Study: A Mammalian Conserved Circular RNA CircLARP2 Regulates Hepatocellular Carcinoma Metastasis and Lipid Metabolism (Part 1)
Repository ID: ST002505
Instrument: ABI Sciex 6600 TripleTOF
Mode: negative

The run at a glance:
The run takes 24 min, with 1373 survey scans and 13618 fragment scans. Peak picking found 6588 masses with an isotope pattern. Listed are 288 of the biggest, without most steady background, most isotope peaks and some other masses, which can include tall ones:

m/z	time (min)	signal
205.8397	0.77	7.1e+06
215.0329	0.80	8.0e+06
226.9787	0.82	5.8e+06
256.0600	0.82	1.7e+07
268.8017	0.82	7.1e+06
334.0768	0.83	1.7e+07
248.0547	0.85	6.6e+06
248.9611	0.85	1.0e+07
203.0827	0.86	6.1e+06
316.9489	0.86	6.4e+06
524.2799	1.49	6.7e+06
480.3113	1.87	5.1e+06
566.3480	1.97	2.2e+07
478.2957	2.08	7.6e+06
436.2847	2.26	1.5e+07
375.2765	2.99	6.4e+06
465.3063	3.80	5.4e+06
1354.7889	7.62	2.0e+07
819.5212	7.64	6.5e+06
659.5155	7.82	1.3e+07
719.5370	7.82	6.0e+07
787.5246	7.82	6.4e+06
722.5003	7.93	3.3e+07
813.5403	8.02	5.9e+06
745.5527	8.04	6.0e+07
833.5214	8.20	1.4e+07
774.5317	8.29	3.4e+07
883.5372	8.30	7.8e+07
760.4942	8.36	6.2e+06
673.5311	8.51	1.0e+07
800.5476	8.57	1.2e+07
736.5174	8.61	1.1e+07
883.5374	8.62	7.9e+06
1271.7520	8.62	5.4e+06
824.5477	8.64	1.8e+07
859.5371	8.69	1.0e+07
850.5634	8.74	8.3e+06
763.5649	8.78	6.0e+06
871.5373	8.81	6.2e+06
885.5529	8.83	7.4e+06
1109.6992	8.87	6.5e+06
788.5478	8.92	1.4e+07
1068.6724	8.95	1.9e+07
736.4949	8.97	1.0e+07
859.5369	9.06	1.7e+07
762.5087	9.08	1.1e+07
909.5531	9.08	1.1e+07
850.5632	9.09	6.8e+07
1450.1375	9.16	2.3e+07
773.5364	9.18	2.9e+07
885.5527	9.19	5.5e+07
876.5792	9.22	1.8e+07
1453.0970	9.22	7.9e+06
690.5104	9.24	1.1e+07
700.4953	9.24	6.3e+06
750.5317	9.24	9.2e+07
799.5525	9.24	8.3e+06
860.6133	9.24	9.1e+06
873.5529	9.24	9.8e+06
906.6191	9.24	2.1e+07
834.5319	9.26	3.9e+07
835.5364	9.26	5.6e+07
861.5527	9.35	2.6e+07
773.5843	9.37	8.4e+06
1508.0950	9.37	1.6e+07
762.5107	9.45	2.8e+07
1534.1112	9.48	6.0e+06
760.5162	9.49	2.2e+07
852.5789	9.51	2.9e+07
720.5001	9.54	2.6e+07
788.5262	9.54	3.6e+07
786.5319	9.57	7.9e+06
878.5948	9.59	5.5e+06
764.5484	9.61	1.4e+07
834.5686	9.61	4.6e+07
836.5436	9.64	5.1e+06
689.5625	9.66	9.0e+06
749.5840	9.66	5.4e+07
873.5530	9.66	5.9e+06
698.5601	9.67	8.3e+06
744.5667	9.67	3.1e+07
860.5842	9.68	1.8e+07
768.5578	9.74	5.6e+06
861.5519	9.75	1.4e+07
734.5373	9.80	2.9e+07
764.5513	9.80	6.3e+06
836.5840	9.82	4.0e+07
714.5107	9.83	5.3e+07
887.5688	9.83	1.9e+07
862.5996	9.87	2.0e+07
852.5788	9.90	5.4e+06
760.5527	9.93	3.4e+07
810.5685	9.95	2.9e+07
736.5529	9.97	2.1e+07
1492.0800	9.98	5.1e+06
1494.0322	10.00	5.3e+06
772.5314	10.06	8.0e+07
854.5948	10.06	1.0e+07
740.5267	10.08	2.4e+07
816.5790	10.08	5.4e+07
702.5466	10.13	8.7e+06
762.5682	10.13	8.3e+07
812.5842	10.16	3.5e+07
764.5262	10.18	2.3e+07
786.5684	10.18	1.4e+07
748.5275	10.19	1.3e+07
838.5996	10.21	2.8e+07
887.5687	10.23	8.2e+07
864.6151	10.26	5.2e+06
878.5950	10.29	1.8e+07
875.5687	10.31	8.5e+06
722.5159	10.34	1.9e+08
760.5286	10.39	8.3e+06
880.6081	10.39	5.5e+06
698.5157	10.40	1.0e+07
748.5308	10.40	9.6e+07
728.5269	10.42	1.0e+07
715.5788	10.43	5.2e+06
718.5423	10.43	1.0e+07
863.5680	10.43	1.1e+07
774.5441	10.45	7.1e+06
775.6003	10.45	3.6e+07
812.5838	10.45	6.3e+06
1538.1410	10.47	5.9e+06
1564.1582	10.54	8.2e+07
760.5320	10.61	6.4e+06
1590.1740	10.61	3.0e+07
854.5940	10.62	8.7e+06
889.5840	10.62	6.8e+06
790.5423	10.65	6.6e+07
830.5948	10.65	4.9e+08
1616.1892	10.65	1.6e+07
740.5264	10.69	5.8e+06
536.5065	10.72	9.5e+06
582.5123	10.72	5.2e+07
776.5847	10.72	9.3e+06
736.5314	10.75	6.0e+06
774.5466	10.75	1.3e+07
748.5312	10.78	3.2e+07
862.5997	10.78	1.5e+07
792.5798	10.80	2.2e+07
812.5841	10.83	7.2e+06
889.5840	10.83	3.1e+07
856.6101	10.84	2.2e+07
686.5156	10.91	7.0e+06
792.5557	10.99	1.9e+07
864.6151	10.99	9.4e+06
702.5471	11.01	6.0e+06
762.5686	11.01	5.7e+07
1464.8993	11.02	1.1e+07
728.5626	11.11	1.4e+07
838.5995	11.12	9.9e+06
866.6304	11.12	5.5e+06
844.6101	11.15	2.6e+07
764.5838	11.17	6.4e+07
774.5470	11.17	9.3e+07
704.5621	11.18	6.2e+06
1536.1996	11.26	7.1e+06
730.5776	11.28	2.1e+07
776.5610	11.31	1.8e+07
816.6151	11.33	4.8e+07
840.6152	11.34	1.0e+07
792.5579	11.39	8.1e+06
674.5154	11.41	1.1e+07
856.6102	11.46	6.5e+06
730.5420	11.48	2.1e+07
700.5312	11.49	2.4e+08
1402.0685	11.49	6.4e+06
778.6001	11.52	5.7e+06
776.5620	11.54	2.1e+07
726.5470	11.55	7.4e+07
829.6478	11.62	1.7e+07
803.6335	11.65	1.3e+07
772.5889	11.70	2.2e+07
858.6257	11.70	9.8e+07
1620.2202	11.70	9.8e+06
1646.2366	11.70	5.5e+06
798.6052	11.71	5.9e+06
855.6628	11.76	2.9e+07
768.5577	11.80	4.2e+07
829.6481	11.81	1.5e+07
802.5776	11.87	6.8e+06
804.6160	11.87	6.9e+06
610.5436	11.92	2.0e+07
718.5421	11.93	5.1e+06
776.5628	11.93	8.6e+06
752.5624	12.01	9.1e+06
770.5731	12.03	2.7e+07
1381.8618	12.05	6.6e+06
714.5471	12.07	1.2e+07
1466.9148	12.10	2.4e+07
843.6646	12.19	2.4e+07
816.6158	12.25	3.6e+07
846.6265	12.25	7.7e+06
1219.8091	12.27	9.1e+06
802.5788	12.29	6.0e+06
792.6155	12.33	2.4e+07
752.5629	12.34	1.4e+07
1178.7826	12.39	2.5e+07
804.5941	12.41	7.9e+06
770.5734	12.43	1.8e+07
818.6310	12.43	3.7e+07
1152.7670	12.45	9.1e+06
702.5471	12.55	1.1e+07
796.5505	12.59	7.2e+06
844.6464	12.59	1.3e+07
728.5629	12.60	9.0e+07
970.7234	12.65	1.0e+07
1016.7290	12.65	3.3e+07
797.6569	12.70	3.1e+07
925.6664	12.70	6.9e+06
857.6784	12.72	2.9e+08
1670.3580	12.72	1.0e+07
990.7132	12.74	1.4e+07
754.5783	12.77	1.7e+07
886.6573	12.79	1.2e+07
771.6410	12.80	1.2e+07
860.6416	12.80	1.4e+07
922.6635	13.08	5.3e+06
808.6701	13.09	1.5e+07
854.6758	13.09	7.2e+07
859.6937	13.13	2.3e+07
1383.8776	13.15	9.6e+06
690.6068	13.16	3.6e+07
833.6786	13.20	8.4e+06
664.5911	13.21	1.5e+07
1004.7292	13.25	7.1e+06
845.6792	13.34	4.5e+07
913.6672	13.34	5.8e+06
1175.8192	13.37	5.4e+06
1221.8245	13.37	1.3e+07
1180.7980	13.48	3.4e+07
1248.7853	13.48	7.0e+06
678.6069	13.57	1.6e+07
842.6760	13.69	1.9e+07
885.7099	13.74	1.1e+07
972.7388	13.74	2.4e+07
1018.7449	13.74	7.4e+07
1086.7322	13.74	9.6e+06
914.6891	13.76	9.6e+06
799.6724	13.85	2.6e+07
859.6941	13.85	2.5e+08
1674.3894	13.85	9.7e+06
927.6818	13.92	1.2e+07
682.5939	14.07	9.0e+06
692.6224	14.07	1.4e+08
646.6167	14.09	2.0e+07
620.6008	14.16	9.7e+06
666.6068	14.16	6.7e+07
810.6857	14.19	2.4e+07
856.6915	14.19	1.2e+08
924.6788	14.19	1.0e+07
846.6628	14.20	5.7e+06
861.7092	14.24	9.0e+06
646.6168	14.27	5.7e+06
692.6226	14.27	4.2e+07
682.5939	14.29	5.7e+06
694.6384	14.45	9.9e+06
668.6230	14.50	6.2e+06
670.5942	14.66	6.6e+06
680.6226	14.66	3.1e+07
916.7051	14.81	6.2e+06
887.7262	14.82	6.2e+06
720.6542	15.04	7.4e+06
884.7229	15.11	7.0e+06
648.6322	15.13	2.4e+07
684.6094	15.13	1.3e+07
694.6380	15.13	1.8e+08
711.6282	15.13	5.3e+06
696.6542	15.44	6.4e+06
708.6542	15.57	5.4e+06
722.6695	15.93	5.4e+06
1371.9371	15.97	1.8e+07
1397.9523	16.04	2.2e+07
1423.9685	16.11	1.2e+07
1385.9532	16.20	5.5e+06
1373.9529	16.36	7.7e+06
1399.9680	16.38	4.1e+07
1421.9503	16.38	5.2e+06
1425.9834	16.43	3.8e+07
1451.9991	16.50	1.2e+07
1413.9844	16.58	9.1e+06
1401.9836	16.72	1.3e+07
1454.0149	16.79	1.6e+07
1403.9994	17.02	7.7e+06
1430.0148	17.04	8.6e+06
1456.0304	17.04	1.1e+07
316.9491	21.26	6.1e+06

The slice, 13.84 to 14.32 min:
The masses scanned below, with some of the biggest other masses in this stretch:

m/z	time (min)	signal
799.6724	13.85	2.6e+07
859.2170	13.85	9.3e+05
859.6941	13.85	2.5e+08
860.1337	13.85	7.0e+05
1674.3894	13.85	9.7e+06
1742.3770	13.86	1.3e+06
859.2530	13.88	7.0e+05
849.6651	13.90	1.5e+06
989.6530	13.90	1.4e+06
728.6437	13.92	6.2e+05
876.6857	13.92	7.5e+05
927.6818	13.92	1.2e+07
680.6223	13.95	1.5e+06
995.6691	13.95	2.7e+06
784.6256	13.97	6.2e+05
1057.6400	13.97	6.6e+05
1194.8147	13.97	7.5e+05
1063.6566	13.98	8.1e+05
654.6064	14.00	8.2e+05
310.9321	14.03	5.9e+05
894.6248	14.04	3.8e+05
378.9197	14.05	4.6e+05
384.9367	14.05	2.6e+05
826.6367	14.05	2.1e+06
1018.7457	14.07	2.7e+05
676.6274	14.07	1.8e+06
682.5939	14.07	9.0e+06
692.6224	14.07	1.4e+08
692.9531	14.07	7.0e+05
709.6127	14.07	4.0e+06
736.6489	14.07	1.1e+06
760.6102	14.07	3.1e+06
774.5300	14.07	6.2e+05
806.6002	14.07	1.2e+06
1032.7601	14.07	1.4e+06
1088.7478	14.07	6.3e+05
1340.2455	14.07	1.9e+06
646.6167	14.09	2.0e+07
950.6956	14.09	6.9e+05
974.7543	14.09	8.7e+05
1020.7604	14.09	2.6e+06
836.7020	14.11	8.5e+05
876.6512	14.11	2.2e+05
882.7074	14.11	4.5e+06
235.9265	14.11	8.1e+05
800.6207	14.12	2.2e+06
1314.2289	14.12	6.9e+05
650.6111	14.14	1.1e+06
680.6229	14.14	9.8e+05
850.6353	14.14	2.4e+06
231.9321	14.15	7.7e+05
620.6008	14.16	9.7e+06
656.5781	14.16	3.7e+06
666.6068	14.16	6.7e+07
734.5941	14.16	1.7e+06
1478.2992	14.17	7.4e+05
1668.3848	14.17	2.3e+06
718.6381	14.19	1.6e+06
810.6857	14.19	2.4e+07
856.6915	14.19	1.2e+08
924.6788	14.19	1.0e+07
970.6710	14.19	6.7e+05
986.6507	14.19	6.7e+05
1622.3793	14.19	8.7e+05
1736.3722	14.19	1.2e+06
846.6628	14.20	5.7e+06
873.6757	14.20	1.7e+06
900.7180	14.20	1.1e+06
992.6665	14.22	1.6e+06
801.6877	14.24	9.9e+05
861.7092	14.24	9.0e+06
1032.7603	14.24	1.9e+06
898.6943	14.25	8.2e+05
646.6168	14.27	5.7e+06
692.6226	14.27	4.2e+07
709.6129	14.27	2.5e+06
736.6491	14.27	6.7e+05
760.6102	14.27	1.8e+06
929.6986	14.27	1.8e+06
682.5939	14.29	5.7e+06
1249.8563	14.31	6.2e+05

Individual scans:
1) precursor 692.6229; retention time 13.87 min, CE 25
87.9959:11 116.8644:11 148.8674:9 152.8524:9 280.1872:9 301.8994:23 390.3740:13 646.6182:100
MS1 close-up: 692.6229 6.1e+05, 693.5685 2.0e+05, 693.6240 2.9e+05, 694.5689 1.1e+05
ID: Ion formula C43H82NO5-; adduct and structure open. This scan alone may not settle the call. (p = 0.95).
Peak formulas, by exact mass: 646.6182 = C42H80NO3-

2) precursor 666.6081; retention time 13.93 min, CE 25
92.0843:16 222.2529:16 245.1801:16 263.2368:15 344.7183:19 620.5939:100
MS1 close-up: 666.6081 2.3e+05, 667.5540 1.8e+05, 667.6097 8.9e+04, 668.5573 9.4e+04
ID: Ion formula C41H80NO5-; adduct and structure open. This scan alone may not settle the call.

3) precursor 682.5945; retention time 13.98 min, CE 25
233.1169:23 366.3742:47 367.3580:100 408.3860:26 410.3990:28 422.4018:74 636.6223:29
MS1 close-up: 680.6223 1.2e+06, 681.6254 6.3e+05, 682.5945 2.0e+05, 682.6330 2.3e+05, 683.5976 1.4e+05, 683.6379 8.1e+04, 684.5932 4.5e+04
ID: Comes out with scan 1, and the two masses fit one molecule, C42H81NO3, as [M+HCOO]- there and [M+Cl]- here. The ion is then C42H81ClNO3-.

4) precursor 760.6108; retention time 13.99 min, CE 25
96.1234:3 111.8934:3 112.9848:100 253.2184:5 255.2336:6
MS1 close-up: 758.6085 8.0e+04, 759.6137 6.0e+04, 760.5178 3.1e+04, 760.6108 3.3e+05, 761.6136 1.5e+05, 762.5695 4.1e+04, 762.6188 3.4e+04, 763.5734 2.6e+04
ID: Comes out with scan 1, and together they fit one molecule, C42H81NO3, as [M+HCOO]- there and [M+HCOO+HCOONa]- here. The ion is then C44H83NNaO7-.

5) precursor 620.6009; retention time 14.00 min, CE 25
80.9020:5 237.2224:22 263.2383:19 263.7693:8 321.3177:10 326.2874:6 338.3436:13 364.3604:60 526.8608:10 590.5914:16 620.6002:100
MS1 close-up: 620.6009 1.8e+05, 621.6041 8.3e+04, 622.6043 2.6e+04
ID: Appears at about the same time as scan 2, and the two masses fit one molecule, C40H79NO3, as [M+HCOO]- there and [M-H]- here. Tentatively the lipid Cer 40:1;O2 (C40H79NO3, [M-H]-). (p = 0.60).
Peak formulas, by exact mass: 237.2224 = C16H29O- | 263.2383 = C18H31O- | 321.3177 = C22H41O- | 338.3436 = C22H44NO- | 364.3604 = C24H46NO- | 590.5914 = C39H76NO2- | 620.6002 = C40H78NO3- precursor

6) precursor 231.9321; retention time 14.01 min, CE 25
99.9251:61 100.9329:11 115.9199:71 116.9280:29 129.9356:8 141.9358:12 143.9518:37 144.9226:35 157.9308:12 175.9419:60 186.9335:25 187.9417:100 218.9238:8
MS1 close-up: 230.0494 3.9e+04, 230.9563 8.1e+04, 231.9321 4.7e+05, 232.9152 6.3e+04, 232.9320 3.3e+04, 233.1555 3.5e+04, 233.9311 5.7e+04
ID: Likely inorganic or metal-containing ion. (p = 0.80)

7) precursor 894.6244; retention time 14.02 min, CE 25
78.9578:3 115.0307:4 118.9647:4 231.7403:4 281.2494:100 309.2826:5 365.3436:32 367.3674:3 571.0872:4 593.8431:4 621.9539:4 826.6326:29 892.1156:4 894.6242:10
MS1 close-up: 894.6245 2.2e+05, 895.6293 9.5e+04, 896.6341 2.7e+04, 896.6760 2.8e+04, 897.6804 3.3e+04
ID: Tentatively the lipid PE 42:2 (C47H90NO8P, [M-H+HCOONa]-). This ion alone may not settle the call. (p = 0.66).
Peak formulas, by exact mass: 281.2494 = C18H33O2- | 365.3436 = C24H45O2- | 894.6242 = C48H90NNaO10P- precursor

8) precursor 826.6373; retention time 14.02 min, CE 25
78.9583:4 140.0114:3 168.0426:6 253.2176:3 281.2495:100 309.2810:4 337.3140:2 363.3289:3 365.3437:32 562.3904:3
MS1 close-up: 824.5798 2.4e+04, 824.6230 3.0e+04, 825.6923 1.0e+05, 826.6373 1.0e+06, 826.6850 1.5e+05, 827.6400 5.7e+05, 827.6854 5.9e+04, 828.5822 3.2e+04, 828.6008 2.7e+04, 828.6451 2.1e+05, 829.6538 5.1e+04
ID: Appears at about the same time as scan 7, and together they fit one molecule, C47H90NO8P, as [M-H+HCOONa]- there and [M-H]- here. Lipid: PE 18:1_24:1 (C47H90NO8P, [M-H]-).
Peak formulas, by exact mass: 168.0426 = C4H11NO4P- | 281.2495 = C18H33O2- | 309.2810 = C20H37O2- | 365.3437 = C24H45O2-

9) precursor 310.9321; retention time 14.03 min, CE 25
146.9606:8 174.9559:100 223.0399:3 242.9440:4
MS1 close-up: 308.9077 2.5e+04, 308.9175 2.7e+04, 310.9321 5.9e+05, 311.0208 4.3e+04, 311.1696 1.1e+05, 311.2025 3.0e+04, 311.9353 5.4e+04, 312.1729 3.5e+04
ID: Likely inorganic or metal-containing ion. (p = 0.80)

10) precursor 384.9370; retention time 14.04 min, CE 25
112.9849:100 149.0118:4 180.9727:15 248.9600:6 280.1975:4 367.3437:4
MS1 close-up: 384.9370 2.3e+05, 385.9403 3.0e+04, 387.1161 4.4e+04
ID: Probably not a sample metabolite as such: salt cluster ion, C6O6F9Na2-. (p = 0.96)

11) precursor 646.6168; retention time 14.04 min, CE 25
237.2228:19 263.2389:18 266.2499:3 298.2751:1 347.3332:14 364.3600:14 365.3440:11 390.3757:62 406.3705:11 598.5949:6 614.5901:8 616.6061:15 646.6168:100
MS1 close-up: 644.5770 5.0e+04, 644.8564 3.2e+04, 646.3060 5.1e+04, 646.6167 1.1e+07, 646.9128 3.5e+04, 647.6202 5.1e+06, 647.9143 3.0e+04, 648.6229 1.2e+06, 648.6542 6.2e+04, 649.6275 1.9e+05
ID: Appears at about the same time as scan 1, and the two masses fit one molecule, C42H81NO3, as [M+HCOO]- there and [M-H]- here. The ion is then C42H80NO3-.
Peak formulas, by exact mass: 237.2228 = C16H29O- | 263.2389 = C18H31O- | 266.2499 = C17H32NO- | 347.3332 = C24H43O- | 364.3600 = C24H46NO- | 365.3440 = C24H45O2- | 390.3757 = C26H48NO- | 406.3705 = C26H48NO2- | 598.5949 = C41H76NO- | 614.5901 = C41H76NO2- | 616.6061 = C41H78NO2- | 646.6168 = C42H80NO3- precursor

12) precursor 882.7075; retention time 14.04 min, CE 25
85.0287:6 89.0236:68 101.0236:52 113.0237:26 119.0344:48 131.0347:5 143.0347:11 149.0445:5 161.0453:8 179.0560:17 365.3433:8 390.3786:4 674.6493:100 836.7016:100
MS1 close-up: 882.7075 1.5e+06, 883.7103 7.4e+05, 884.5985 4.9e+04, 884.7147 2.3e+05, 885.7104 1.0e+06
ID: Ion formula C51H96NO10-; adduct and structure open. (p = 1.00). Likely class: Sphingolipids.
Peak formulas, by exact mass: 119.0344 = C4H7O4- | 131.0347 = C5H7O4- | 143.0347 = C6H7O4- | 161.0453 = C6H9O5- | 179.0560 = C6H11O6- | 365.3433 = C24H45O2- | 674.6493 = C44H84NO3- | 836.7016 = C50H94NO8-

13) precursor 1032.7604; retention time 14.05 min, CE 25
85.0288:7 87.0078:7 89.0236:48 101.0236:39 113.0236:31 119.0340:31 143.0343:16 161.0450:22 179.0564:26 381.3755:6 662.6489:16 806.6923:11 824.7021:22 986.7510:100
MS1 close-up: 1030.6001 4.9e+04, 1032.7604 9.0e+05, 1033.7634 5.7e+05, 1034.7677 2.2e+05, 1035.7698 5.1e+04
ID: Ion formula C56H106NO15-; adduct and structure open.

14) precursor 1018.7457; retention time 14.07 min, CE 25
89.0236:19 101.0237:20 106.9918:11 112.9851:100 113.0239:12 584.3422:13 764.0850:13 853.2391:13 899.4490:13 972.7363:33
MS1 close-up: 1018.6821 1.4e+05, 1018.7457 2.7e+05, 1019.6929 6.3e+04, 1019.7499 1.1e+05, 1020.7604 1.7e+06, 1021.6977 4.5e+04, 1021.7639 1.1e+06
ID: Tentative composition C55H104NO15-. Much of the strong signal is not assigned to this ion.

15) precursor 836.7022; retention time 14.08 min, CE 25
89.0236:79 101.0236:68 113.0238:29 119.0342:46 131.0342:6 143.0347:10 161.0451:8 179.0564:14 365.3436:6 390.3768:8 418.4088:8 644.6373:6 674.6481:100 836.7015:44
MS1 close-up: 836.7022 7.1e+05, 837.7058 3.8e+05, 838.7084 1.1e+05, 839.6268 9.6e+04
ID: Appears at about the same time as scan 12, and the two masses fit one molecule, C50H95NO8, as [M+HCOO]- there and [M-H]- here. So this ion is probably C50H94NO8-.

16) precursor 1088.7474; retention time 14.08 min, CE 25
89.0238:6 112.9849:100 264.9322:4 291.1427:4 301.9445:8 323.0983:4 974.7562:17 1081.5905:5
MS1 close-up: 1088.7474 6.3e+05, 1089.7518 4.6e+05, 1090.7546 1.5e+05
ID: Tentative composition C56H105F3NO15-. This ion alone may not settle the call.

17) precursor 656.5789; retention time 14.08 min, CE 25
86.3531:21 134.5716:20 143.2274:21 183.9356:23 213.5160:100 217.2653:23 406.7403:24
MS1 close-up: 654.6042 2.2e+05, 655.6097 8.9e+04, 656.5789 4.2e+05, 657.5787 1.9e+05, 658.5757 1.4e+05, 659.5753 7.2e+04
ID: Comes out with scan 5, and together they fit one molecule, C40H79NO3, as [M-H]- there and [M+Cl]- here. That would make the ion C40H79ClNO3-.

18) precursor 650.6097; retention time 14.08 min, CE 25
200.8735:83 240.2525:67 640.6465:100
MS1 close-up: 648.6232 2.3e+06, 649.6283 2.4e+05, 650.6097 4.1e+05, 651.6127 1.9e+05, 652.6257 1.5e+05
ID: Tentative composition C41H80NO4-. This scan alone may not settle the call.

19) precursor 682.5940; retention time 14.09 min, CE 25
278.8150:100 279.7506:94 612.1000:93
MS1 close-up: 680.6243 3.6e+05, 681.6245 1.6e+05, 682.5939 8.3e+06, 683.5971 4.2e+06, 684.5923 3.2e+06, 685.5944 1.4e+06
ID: This mass peaks at the same time as that of scan 1, and together they fit one molecule, C42H81NO3, as [M+HCOO]- there and [M+Cl]- here. So this ion is probably C42H81ClNO3-.

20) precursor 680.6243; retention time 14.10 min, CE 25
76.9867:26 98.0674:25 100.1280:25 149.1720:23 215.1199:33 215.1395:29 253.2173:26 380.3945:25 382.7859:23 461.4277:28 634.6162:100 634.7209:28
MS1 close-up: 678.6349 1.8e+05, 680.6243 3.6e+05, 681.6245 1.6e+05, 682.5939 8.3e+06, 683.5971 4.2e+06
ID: Ion formula C42H82NO5-; adduct and structure open. This scan alone may not settle the call. Much of the strong signal is not assigned to this ion.

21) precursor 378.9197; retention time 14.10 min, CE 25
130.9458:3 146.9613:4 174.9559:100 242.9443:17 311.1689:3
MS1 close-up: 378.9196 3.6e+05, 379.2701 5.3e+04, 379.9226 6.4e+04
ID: Likely inorganic or metal-containing ion. (p = 0.80)

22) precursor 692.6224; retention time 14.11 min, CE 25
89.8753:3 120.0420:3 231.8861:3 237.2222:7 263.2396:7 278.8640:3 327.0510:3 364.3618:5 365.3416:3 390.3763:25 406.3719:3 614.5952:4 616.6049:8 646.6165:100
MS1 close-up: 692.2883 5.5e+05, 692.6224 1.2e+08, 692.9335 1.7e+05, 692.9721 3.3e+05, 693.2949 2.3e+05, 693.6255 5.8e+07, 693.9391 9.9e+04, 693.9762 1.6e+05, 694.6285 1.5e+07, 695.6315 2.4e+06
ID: Ion formula C43H82NO5-; adduct and structure open. (p = 1.00). Likely class: Sphingolipids.
Peak formulas, by exact mass: 237.2222 = C16H29O- | 263.2396 = C18H31O- | 390.3763 = C26H48NO- | 616.6049 = C41H78NO2- | 646.6165 = C42H80NO3-

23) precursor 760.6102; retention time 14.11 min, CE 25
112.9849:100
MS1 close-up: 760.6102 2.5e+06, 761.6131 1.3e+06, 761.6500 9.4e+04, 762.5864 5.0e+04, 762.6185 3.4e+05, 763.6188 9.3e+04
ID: This mass peaks at the same time as that of scan 1, and together they fit one molecule, C42H81NO3, as [M+HCOO]- there and [M+HCOO+HCOONa]- here. The ion is then C44H83NNaO7-.

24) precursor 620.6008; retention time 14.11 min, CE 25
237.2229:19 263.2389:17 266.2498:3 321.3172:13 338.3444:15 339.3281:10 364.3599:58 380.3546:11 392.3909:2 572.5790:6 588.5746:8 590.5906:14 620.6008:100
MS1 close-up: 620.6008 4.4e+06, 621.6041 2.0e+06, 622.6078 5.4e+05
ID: Elutes with scan 2, and the two masses fit one molecule, C40H79NO3, as [M+HCOO]- there and [M-H]- here. C40H79NO3, [M-H]-: Cer 40:1;O2 or an isomer (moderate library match). Compound class: ceramide.
Peak formulas, by exact mass: 237.2229 = C16H29O- | 263.2389 = C18H31O- | 321.3172 = C22H41O- | 338.3444 = C22H44NO- | 339.3281 = C22H43O2- | 364.3599 = C24H46NO- | 380.3546 = C24H46NO2- | 392.3909 = C26H50NO- | 572.5790 = C39H74NO- | 588.5746 = C39H74NO2- | 590.5906 = C39H76NO2- | 620.6008 = C40H78NO3- precursor

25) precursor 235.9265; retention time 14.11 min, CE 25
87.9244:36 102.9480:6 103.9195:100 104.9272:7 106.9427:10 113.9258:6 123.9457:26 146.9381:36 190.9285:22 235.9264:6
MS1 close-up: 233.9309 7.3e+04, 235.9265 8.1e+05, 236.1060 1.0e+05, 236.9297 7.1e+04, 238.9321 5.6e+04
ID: Likely inorganic or metal-containing ion. (p = 0.80)

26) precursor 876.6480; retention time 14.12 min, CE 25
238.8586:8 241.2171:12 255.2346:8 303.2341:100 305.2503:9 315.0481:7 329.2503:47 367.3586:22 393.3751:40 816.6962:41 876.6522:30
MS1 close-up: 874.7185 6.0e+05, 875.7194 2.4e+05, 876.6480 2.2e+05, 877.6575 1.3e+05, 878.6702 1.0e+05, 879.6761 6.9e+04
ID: Tentative composition C49H92NNaO8P-. This ion alone may not settle the call. (p = 0.72).
Peak formulas, by exact mass: 241.2171 = C15H29O2- | 255.2346 = C16H31O2- | 303.2341 = C20H31O2- | 305.2503 = C20H33O2- | 329.2503 = C22H33O2- | 367.3586 = C24H47O2- | 393.3751 = C26H49O2- | 876.6522 = C49H92NNaO8P- precursor

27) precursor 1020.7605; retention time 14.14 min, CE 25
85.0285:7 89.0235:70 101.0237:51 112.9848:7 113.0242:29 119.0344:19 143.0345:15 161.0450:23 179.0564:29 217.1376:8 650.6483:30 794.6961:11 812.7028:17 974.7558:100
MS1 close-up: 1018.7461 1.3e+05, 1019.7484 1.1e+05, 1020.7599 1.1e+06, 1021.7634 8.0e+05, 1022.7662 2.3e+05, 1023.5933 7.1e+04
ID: Ion formula C55H106NO15-; adduct and structure open. (p = 0.98). Likely class: Sphingolipids.
Peak formulas, by exact mass: 113.0242 = C5H5O3- | 119.0344 = C4H7O4- | 143.0345 = C6H7O4- | 161.0450 = C6H9O5- | 179.0564 = C6H11O6- | 650.6483 = C42H84NO3- | 812.7028 = C48H94NO8- | 974.7558 = C54H104NO13-

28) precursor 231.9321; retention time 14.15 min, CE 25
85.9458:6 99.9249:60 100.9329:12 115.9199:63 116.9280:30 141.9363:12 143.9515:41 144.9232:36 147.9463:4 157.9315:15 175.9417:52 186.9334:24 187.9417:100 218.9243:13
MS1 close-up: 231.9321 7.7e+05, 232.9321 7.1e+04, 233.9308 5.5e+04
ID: Likely inorganic or metal-containing ion. (p = 0.80)

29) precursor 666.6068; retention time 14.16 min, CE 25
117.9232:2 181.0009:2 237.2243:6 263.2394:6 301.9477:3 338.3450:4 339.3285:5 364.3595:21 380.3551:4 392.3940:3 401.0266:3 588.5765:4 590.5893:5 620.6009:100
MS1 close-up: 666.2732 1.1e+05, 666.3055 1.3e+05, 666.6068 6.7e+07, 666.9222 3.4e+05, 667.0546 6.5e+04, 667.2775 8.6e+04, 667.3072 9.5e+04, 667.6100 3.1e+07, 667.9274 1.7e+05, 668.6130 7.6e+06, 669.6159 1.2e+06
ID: Elutes with scan 5, and the two masses fit one molecule, C40H79NO3, as [M-H]- there and [M+HCOO]- here. So this ion is probably C41H80NO5-.
Peak formulas, by exact mass: 263.2394 = C18H31O- | 339.3285 = C22H43O2- | 364.3595 = C24H46NO- | 590.5893 = C39H76NO2- | 620.6009 = C40H78NO3-

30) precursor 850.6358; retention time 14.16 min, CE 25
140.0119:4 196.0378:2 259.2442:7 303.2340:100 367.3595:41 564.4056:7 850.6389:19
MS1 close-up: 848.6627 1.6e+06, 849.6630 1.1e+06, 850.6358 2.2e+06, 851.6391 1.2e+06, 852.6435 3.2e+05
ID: PE 20:4_24:0, C49H90NO8P, [M-H]-; phosphatidylethanolamine by its class-specific fragments.
Peak formulas, by exact mass: 259.2442 = C19H31- | 303.2340 = C20H31O2- | 367.3595 = C24H47O2- | 564.4056 = C29H59NO7P- | 850.6389 = C49H89NO8P- precursor

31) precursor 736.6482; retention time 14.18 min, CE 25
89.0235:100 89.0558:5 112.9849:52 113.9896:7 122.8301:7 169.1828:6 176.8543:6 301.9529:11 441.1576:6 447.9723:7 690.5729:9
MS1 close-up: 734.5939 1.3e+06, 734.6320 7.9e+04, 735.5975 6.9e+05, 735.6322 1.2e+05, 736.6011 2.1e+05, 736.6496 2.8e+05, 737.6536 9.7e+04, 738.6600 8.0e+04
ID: Tentative composition C45H86NO6-. This ion alone may not settle the call.

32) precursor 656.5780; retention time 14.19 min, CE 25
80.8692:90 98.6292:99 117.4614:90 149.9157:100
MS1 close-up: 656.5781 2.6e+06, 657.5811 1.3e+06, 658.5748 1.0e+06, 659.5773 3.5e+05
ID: Elutes with scan 5, and together they fit one molecule, C40H79NO3, as [M-H]- there and [M+Cl]- here. The ion is then C40H79ClNO3-.

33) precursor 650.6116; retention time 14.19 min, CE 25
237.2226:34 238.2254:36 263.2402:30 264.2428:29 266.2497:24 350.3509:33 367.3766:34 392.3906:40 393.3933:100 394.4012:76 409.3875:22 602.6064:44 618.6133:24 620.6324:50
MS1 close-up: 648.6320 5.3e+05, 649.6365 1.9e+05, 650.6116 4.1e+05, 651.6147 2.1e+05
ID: Tentative composition C41H80NO4-.

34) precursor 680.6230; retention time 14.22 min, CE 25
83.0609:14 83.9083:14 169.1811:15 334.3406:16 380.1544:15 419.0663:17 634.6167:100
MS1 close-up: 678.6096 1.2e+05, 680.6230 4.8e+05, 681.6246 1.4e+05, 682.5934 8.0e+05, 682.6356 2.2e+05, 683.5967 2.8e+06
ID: Tentative composition C42H82NO5-. (p = 0.80). Likely class: Sphingolipids.
Peak formulas, by exact mass: 634.6167 = C41H80NO3-

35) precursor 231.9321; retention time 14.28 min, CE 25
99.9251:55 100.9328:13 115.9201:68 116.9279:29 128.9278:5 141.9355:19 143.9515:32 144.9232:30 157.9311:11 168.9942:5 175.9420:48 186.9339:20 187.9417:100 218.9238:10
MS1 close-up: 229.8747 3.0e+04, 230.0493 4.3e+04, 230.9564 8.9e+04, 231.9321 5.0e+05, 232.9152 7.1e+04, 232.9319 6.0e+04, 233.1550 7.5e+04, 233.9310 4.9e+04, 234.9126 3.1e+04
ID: Likely inorganic or metal-containing ion. (p = 0.80)

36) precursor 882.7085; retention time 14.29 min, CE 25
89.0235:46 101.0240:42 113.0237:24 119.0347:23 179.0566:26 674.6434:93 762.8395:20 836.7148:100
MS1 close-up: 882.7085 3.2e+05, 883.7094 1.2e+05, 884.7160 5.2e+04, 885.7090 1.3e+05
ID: This mass peaks at the same time as that of scan 15, and together they fit one molecule, C50H95NO8, as [M-H]- there and [M+HCOO]- here. The ion is then C51H96NO10-.

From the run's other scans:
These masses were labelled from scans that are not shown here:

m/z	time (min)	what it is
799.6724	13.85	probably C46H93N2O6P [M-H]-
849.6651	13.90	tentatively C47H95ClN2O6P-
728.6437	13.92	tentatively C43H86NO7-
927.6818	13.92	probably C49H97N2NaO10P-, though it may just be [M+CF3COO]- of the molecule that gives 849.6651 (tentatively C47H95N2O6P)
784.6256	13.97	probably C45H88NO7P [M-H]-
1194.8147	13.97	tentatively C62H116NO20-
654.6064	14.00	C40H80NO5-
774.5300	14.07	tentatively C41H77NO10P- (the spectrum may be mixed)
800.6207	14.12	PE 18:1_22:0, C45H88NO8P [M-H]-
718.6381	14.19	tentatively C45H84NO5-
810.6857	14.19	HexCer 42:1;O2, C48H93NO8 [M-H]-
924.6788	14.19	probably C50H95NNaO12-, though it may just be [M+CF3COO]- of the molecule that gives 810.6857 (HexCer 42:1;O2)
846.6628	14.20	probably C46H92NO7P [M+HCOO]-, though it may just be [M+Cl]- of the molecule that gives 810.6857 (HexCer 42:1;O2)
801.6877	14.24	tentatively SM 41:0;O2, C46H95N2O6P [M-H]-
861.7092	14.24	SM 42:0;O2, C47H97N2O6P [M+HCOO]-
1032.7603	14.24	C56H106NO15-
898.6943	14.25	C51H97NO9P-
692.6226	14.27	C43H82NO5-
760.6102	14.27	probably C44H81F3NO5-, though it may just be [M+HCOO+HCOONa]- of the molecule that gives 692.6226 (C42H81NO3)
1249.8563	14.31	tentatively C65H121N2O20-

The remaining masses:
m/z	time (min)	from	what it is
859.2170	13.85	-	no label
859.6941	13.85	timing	probably [M+HCOO]- of the molecule that gives 849.6651 (tentatively C47H95N2O6P)
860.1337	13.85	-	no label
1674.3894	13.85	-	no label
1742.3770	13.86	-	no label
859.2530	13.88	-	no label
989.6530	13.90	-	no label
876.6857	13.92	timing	probably [M+NO3]- of the molecule that gives 849.6651 (tentatively C47H95N2O6P)
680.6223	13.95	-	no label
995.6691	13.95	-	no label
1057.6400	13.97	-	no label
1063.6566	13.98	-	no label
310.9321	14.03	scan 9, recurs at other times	probably an inorganic or metal-containing ion (perhaps background, or a peak's tail)
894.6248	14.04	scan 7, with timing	probably [M-H+HCOONa]- of the molecule that gives 826.6367 (PE 18:1_24:1)
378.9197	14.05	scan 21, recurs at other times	probably an inorganic or metal-containing ion (perhaps background, or a peak's tail)
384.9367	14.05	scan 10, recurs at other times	probably a salt cluster ion (perhaps background, or a peak's tail)
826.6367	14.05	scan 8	PE 18:1_24:1, C47H90NO8P [M-H]-
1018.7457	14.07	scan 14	tentatively C55H104NO15- (the spectrum may be mixed)
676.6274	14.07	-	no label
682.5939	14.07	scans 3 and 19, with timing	probably [M+Cl]- of the molecule that gives 692.6224 (C42H81NO3)
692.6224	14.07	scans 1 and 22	probably C43H82NO5-, which with 646.6167, 682.5939, 709.6127 and 760.6102 fits [M+HCOO]- of C42H81NO3
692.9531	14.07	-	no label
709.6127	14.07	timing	probably [M+NO3]- of the molecule that gives 692.6224 (C42H81NO3)
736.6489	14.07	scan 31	tentatively C45H86NO6-
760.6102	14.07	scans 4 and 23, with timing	probably [M+HCOO+HCOONa]- of the molecule that gives 692.6224 (C42H81NO3)
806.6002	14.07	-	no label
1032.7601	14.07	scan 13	probably C56H106NO15-
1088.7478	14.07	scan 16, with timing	tentatively C56H105F3NO15-, though it may just be [M+HCOO+HCOONa]- of the molecule that gives 1020.7604 (C54H105NO13)
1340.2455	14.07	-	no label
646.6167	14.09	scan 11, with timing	probably [M-H]- of the molecule that gives 692.6224 (C42H81NO3)
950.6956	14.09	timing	probably [M+CF3COO]- of the molecule that gives 836.7020 (C50H95NO8)
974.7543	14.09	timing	probably [M-H]- of the molecule that gives 1020.7604 (C54H105NO13)
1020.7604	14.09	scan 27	C55H106NO15-, which with 974.7543 fits [M+HCOO]- of C54H105NO13
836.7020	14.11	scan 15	probably C50H95NO8 [M-H]-
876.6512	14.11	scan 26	tentatively C49H92NNaO8P-
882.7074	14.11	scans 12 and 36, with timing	probably [M+HCOO]- of the molecule that gives 836.7020 (C50H95NO8)
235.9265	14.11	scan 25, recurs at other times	probably an inorganic or metal-containing ion (perhaps background, or a peak's tail)
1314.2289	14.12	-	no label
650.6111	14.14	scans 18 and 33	tentatively C41H80NO4-
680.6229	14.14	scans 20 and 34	probably C42H82NO5- (the spectrum may be mixed)
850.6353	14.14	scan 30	PE 20:4_24:0, C49H90NO8P [M-H]-
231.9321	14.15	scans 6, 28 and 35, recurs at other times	probably an inorganic or metal-containing ion (perhaps background, or a peak's tail)
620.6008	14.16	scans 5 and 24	tentatively Cer 40:1;O2, C40H79NO3 [M-H]-
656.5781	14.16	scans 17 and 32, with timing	probably [M+Cl]- of the molecule that gives 620.6008 (tentatively Cer 40:1;O2)
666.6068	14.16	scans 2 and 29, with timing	probably [M+HCOO]- of the molecule that gives 620.6008 (tentatively Cer 40:1;O2)
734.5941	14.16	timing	probably [M+CF3COO]- of the molecule that gives 620.6008 (tentatively Cer 40:1;O2)
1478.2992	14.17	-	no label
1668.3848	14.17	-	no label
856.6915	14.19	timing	probably [M+HCOO]- of the molecule that gives 810.6857 (HexCer 42:1;O2)
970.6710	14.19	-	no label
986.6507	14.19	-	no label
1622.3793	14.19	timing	probably [2M-H]- of the molecule that gives 810.6857 (HexCer 42:1;O2)
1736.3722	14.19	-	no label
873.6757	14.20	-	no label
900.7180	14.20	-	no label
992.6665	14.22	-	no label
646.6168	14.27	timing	probably [M-H]- of the molecule that gives 692.6226 (C42H81NO3)
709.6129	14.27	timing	probably [M+NO3]- of the molecule that gives 692.6226 (C42H81NO3)
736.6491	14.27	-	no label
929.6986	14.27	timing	probably [M+HCOO+HCOONa]- of the molecule that gives 861.7092 (SM 42:0;O2)
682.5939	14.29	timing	probably [M+Cl]- of the molecule that gives 692.6226 (C42H81NO3)

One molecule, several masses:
- At 13.90 min, 3 masses probably come from one molecule, C47H95N2O6P: 849.6651 [M+Cl]-, 859.6941 [M+HCOO]- and 876.6857 [M+NO3]-.
- At 14.05 min, 2 masses probably come from one molecule, PE 18:1_24:1 (C47H90NO8P): 826.6367 [M-H]- and 894.6248 [M-H+HCOONa]-.
- At 14.07 min, 5 masses probably come from one molecule, C42H81NO3: 692.6224 [M+HCOO]-, 646.6167 [M-H]-, 682.5939 [M+Cl]-, 709.6127 [M+NO3]- and 760.6102 [M+HCOO+HCOONa]-.
- At 14.09 min, 2 masses probably come from one molecule, C54H105NO13: 1020.7604 [M+HCOO]- and 974.7543 [M-H]-.
- At 14.11 min, 3 masses probably come from one molecule, C50H95NO8: 836.7020 [M-H]-, 882.7074 [M+HCOO]- and 950.6956 [M+CF3COO]-.
- At 14.16 min, 4 masses probably come from one molecule, tentatively Cer 40:1;O2 (C40H79NO3): 620.6008 [M-H]-, 666.6068 [M+HCOO]-, 656.5781 [M+Cl]- and 734.5941 [M+CF3COO]-.
- At 14.19 min, 3 masses probably come from one molecule, HexCer 42:1;O2 (C48H93NO8): 810.6857 [M-H]-, 856.6915 [M+HCOO]- and 1622.3793 [2M-H]-.
- At 14.24 min, 2 masses probably come from one molecule, SM 42:0;O2 (C47H97N2O6P): 861.7092 [M+HCOO]- and 929.6986 [M+HCOO+HCOONa]-.
- At 14.27 min, 4 masses probably come from one molecule, C42H81NO3: 692.6226 [M+HCOO]-, 646.6168 [M-H]-, 682.5939 [M+Cl]- and 709.6129 [M+NO3]-.